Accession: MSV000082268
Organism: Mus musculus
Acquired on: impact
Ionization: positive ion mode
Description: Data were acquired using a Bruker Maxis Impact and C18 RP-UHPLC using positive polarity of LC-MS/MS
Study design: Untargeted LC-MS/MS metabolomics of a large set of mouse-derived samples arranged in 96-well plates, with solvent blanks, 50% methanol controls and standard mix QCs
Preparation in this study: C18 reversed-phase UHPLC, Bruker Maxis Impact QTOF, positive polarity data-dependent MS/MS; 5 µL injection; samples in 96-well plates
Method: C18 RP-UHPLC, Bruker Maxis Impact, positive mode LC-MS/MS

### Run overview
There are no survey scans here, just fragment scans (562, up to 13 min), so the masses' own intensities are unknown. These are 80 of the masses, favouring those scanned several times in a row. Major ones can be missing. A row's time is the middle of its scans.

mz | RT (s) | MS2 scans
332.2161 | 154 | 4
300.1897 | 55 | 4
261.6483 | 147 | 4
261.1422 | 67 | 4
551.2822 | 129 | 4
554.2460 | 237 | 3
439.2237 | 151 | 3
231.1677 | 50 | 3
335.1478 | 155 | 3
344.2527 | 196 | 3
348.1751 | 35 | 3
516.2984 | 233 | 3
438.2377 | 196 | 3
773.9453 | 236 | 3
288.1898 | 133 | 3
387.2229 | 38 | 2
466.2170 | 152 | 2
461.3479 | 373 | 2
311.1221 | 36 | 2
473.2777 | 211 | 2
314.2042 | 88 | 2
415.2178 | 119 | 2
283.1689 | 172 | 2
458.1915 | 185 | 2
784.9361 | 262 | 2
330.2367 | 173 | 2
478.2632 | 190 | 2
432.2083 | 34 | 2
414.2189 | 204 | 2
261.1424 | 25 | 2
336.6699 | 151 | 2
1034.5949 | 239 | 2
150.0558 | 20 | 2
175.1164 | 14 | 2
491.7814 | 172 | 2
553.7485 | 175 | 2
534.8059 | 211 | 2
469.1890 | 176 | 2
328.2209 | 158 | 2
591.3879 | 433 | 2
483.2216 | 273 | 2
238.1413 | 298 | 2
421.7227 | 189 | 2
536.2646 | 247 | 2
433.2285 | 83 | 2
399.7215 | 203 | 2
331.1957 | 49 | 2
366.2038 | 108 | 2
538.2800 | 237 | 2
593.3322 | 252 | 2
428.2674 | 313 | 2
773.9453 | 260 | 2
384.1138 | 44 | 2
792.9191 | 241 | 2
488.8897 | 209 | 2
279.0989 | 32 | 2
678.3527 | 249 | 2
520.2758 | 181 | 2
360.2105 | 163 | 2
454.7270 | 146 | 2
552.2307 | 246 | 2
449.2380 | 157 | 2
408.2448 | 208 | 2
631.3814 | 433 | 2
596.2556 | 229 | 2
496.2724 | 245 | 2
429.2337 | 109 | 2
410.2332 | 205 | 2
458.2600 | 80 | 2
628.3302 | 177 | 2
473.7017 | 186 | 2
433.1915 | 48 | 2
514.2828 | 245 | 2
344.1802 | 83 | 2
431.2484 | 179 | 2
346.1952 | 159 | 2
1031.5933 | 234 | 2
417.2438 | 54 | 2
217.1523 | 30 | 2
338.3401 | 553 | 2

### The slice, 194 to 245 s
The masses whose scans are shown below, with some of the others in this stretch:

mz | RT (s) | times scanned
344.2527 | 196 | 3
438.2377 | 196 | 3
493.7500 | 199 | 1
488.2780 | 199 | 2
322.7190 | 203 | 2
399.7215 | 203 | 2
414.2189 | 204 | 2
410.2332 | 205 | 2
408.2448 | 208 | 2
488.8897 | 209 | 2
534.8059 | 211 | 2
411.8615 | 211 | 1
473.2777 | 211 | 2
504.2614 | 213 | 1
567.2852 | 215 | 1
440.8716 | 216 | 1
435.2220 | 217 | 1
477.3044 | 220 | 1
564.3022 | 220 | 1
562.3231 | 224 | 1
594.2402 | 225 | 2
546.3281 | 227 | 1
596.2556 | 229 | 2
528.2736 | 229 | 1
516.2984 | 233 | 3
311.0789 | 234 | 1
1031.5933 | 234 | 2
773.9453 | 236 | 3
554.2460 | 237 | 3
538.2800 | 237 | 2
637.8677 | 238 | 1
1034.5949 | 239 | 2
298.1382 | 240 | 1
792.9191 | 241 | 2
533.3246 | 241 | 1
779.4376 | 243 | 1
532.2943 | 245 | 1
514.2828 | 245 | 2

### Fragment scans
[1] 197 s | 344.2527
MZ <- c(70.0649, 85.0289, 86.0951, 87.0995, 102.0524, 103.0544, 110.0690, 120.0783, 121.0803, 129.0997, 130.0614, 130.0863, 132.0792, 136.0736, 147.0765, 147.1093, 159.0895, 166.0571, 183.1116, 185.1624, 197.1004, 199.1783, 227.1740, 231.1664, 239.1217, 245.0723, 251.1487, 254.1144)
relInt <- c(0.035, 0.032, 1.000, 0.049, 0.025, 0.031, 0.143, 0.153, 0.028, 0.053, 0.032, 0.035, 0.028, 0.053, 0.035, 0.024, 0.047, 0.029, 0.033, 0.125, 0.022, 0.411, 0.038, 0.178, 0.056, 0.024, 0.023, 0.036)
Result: [M+H]+ of C17H33N3O4; a weak lead is Leu-Ile-Val, CCC(C)C(NC(=O)C(N)CC(C)C)C(=O)NC(C(=O)O)C(C)C or something close to it. Estimated probability 0.51.
Assigned peaks:
231.1664 C11H23N2O3+
199.1783 C11H23N2O+
185.1624 C10H21N2O+
159.0895 C10H11N2+
86.0951 C5H12N+

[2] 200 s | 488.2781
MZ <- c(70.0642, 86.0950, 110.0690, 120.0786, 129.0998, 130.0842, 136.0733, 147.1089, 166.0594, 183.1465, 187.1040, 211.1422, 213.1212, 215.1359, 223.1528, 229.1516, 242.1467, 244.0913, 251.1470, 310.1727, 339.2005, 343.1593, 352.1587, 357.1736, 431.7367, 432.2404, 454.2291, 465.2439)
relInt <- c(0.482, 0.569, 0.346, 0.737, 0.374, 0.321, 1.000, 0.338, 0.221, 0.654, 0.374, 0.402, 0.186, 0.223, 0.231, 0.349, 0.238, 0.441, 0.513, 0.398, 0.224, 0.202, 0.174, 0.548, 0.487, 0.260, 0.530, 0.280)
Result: Fragments with one fitting formula: 86.0950 C5H12N+, 70.0642 C4H8N+.

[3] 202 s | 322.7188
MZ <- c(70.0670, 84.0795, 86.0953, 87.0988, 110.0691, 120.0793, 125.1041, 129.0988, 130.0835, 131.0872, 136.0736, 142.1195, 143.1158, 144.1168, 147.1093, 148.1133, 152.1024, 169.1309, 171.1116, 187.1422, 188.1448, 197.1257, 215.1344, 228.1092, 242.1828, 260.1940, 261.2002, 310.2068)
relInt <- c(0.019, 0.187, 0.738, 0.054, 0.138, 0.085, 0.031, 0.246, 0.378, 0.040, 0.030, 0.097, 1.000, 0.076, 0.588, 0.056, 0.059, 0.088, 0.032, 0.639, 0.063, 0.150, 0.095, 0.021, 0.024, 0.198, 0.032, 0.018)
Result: Fragments with one fitting formula: 86.0953 C5H12N+, 84.0795 C5H10N+.

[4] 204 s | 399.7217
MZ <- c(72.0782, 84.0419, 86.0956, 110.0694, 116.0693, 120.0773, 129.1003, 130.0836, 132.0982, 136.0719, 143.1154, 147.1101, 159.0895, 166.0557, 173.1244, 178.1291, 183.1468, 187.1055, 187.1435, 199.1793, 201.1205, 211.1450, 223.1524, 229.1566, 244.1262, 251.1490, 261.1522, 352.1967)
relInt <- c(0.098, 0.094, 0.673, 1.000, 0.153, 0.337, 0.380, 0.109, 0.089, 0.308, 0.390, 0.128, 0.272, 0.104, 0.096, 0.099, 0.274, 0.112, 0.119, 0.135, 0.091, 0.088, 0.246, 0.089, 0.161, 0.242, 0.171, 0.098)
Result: Fragments with one fitting formula: 116.0693 C5H10NO2+, 86.0956 C5H12N+.

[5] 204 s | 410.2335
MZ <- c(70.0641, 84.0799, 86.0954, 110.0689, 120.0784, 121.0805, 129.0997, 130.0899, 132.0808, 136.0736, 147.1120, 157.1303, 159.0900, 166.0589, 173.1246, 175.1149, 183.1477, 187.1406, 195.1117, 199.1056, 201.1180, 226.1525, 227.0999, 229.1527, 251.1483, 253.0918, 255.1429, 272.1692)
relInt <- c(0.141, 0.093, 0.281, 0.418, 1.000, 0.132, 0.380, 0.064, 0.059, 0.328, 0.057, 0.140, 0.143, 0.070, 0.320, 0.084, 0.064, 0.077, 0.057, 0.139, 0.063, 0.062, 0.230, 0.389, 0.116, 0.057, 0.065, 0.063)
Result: Fragments with one fitting formula: 159.0900 C10H11N2+, 132.0808 C9H10N+, 86.0954 C5H12N+, 84.0799 C5H10N+, 70.0641 C4H8N+.

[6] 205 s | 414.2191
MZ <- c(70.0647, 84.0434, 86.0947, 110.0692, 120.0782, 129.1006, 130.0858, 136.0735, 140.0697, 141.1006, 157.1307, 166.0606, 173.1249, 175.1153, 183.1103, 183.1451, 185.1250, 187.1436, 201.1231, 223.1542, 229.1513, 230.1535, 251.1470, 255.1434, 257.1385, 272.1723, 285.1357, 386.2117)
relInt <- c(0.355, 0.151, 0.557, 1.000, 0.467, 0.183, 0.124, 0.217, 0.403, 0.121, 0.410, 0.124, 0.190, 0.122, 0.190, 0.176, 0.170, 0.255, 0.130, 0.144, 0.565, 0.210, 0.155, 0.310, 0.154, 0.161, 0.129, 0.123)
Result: Fragments with one fitting formula: 130.0858 C6H12NO2+, 86.0947 C5H12N+, 84.0434 C4H6NO+, 70.0647 C4H8N+.

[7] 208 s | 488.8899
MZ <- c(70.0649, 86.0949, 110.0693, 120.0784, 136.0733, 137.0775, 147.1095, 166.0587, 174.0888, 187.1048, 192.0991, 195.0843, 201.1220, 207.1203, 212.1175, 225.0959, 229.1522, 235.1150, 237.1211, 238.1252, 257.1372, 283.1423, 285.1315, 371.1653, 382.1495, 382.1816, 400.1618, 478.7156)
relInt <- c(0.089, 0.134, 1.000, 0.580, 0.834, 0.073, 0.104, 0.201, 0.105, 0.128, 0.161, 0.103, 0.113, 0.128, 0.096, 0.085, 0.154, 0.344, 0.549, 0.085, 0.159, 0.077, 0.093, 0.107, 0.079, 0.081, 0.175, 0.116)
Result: Fragments with one fitting formula: 86.0949 C5H12N+, 70.0649 C4H8N+.

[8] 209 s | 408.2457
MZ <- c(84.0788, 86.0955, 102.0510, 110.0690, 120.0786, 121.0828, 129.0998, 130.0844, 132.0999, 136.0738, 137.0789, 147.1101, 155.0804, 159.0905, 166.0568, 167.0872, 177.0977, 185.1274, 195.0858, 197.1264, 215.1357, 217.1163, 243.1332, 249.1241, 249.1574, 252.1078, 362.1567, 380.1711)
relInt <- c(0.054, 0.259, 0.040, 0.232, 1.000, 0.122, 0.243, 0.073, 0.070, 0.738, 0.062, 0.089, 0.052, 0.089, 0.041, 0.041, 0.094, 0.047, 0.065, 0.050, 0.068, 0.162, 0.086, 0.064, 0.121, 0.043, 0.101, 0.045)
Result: [M+H]+ of C21H33N3O5; a weak lead is Neurotensin 11-13, CCC(C)C(NC(=O)C(N)Cc1ccc(O)cc1)C(=O)NC(CC(C)C)C(=O)O or something close to it. Estimated probability 0.50.
Assigned peaks:
249.1574 C14H21N2O2+
249.1241 C18H17O+
243.1332 C11H19N2O4+
217.1163 C9H17N2O4+
215.1357 C10H19N2O3+
197.1264 C10H17N2O2+
185.1274 C9H17N2O2+
159.0905 C10H11N2+
155.0804 C7H11N2O2+
132.0999 C6H14NO2+
130.0844 C6H12NO2+
86.0955 C5H12N+
84.0788 C5H10N+

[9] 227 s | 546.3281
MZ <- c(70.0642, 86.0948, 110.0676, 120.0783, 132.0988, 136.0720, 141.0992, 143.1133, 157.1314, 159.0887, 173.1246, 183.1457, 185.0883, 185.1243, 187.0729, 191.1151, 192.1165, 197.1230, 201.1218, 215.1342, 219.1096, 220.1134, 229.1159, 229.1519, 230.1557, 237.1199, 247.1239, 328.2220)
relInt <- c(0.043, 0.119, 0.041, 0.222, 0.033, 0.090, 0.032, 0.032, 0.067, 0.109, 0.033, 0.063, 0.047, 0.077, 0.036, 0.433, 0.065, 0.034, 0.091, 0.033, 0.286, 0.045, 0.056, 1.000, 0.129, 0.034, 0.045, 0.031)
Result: Ion C28H44N5O6+, likely [M+H]+ of C28H43N5O6; structure open. Estimated probability 0.86. Class: Polypeptides.
Assigned peaks:
229.1519 C11H21N2O3+
229.1159 C10H17N2O4+
201.1218 C9H17N2O3+
157.1314 C8H17N2O+
86.0948 C5H12N+
70.0642 C4H8N+

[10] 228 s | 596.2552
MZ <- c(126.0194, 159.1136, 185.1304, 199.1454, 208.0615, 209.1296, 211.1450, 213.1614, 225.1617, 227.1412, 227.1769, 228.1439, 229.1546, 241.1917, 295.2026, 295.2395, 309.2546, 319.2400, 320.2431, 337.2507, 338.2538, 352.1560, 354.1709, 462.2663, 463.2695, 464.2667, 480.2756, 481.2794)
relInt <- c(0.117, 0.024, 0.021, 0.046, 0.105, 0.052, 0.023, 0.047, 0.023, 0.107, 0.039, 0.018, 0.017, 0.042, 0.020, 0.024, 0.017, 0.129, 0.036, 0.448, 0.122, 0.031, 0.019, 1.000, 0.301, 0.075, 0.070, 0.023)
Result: [M+H]+ of C26H45NO10S2; a weak lead is 3-Sulfocholyltaurine, CC(CCC(=O)NCCS(=O)(=O)O)C1CCC2C3C(O)CC4CC(OS(=O)(=O)O)CCC4(C)C3CC(O)C12C or something close to it. Estimated probability 0.53.
Assigned peaks:
464.2667 C22H42NO7S+
241.1917 C18H25+
227.1412 C16H19O+
213.1614 C16H21+
209.1296 C16H17+
208.0615 C7H14NO4S+
199.1454 C15H19+
Ranked candidates for C26H45NO10S2 [M+H]+:
3-Sulfocholyltaurine, CC(CCC(=O)NCCS(=O)(=O)O)C1CCC2C3C(O)CC4CC(OS(=O)(=O)O)CCC4(C)C3CC(O)C12C (0.40)
CC(CCC(=O)NCCS(=O)(=O)O)C1CCC2C3C(OS(=O)(=O)O)CC4CC(O)CCC4(C)C3CC(O)C12C (0.13)
CC(CCC(=O)NCCS(=O)(=O)O)C1CCC2C3C(OS(=O)(=O)O)C(O)C4CC(O)CCC4(C)C3CCC12C (0.06)
something else (0.41)

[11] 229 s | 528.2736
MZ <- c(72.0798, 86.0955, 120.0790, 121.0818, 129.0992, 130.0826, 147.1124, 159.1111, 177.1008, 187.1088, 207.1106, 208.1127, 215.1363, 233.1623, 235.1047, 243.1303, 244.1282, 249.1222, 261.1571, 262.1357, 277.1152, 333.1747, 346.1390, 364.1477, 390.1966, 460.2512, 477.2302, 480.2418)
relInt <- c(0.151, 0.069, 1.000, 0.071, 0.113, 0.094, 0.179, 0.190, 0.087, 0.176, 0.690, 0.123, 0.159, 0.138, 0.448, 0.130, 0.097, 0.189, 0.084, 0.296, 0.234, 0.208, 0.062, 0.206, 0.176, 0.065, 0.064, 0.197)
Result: Fragments with one fitting formula: 86.0955 C5H12N+, 72.0798 C4H10N+.

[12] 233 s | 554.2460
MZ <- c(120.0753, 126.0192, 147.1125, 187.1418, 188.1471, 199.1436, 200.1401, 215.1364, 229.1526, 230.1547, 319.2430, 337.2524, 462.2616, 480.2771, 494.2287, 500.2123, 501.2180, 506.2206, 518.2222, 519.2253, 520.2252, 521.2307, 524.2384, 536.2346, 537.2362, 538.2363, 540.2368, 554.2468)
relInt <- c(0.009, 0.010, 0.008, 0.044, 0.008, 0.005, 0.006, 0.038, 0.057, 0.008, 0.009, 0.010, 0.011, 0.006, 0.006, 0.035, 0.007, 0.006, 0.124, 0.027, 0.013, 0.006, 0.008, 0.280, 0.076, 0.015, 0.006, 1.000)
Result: Precursor loses H2O to 536.2346, 2 H2O to 518.2222, 3 H2O to 500.2123. Ranked ion formulas (unconfirmed): C27H37N3NaO8+ 0.44; C27H35F3N3O6+ 0.11.

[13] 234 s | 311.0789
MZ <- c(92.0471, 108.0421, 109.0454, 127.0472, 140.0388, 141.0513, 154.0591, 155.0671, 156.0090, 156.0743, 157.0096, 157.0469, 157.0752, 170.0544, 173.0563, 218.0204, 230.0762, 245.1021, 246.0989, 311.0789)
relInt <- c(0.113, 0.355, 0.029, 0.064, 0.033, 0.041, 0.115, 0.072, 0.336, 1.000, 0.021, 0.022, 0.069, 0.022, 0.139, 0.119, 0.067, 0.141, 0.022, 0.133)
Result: Likely Sulfadimethoxine, COc1cc(NS(=O)(=O)c2ccc(N)cc2)nc(OC)n1 (C12H14N4O4S, [M+H]+). Estimated probability 0.79. Class: Benzene and substituted derivatives.
Assigned peaks:
311.0789 C12H15N4O4S+ precursor
245.1021 C12H13N4O2+
218.0204 C6H8N3O4S+ from *S(=O)(=O)Nc1cc(OC)nc(OC)n1
156.0743 C6H10N3O2+ from *Nc1cc(OC)nc(OC)n1
154.0591 C6H8N3O2+ from *Nc1cc(OC)nc(OC)n1
Ranked candidates for C12H14N4O4S [M+H]+:
Sulfadimethoxine, COc1cc(NS(=O)(=O)c2ccc(N)cc2)nc(OC)n1 (0.79)
sulphamoprine, COc1cc(OC)nc(NS(=O)(=O)c2ccc(N)cc2)n1 (0.09)
Sulfadoxine, COc1ncnc(NS(=O)(=O)c2ccc(N)cc2)c1OC (0.05)
something else (0.07)

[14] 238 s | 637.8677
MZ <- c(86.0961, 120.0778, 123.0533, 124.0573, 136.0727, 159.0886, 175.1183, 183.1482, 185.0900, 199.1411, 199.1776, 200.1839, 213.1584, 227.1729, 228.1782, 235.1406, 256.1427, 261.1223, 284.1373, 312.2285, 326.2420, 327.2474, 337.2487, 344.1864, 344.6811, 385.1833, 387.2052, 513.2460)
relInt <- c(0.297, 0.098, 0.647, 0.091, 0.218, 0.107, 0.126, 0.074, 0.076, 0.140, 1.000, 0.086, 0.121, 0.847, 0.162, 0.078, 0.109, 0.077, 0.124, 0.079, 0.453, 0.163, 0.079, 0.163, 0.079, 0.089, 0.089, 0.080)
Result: Fragments with one fitting formula: 86.0961 C5H12N+.

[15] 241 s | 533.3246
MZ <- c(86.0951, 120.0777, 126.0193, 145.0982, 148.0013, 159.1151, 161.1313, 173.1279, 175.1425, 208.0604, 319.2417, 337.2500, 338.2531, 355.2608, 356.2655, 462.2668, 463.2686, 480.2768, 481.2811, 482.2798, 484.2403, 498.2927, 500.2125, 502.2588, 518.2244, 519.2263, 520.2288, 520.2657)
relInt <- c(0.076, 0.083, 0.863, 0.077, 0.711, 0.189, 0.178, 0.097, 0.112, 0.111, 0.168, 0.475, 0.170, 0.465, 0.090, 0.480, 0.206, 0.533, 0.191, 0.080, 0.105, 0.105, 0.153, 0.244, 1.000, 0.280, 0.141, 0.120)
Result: Composition C26H49N2O7S+; not identified further. Estimated probability 0.99.
Assigned peaks:
480.2768 C26H42NO5S+
462.2668 C26H40NO4S+
208.0604 C7H14NO4S+
175.1425 C8H19N2O2+
173.1279 C8H17N2O2+
161.1313 C12H17+
159.1151 C12H15+
86.0951 C5H12N+

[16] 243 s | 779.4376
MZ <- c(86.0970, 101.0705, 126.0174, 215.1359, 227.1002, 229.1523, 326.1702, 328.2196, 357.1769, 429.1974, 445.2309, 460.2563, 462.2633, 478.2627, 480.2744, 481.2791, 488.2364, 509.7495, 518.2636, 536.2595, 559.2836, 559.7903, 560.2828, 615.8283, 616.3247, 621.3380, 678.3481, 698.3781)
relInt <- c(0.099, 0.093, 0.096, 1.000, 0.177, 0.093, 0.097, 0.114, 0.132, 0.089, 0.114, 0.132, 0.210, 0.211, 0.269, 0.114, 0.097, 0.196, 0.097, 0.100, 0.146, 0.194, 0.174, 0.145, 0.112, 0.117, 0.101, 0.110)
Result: Fragments with one fitting formula: 126.0174 C5H4NO3+, 101.0705 C4H9N2O+.

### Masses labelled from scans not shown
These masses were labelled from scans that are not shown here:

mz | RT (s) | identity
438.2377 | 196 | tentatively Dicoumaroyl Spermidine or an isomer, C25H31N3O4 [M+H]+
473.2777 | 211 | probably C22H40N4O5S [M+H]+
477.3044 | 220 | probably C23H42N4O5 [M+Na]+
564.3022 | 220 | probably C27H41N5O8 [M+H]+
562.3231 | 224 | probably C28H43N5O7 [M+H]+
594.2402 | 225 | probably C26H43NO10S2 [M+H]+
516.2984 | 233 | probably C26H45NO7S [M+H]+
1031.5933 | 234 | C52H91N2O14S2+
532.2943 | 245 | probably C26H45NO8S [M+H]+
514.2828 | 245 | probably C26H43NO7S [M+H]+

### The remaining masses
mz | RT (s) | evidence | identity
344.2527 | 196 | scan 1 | tentatively Leu-Ile-Val or an isomer, C17H33N3O4 [M+H]+
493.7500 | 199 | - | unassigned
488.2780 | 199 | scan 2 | unassigned
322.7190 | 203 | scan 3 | unassigned
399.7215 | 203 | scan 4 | unassigned
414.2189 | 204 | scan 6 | unassigned
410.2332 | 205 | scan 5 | unassigned
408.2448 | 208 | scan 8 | tentatively Neurotensin 11-13 or an isomer, C21H33N3O5 [M+H]+
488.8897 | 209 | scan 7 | unassigned
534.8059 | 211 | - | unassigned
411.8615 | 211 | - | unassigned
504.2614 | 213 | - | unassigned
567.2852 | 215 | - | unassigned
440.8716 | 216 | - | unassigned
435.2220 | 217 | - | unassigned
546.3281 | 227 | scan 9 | probably C28H43N5O6 [M+H]+
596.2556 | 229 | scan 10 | tentatively 3-Sulfocholyltaurine or an isomer, C26H45NO10S2 [M+H]+
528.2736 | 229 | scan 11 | unassigned
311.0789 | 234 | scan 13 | likely Sulfadimethoxine, C12H14N4O4S [M+H]+, often an added standard
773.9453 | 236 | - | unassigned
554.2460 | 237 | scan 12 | unassigned
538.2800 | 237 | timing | probably [M+Na]+ of the molecule that gives 516.2984 (C26H45NO7S)
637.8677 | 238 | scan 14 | unassigned
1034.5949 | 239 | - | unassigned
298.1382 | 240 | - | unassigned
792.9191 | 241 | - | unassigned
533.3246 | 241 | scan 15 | C26H49N2O7S+
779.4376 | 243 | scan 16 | unassigned

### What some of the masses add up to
- At 233 s, 2 masses probably come from one molecule, C26H45NO7S: 516.2984 [M+H]+ and 538.2800 [M+Na]+.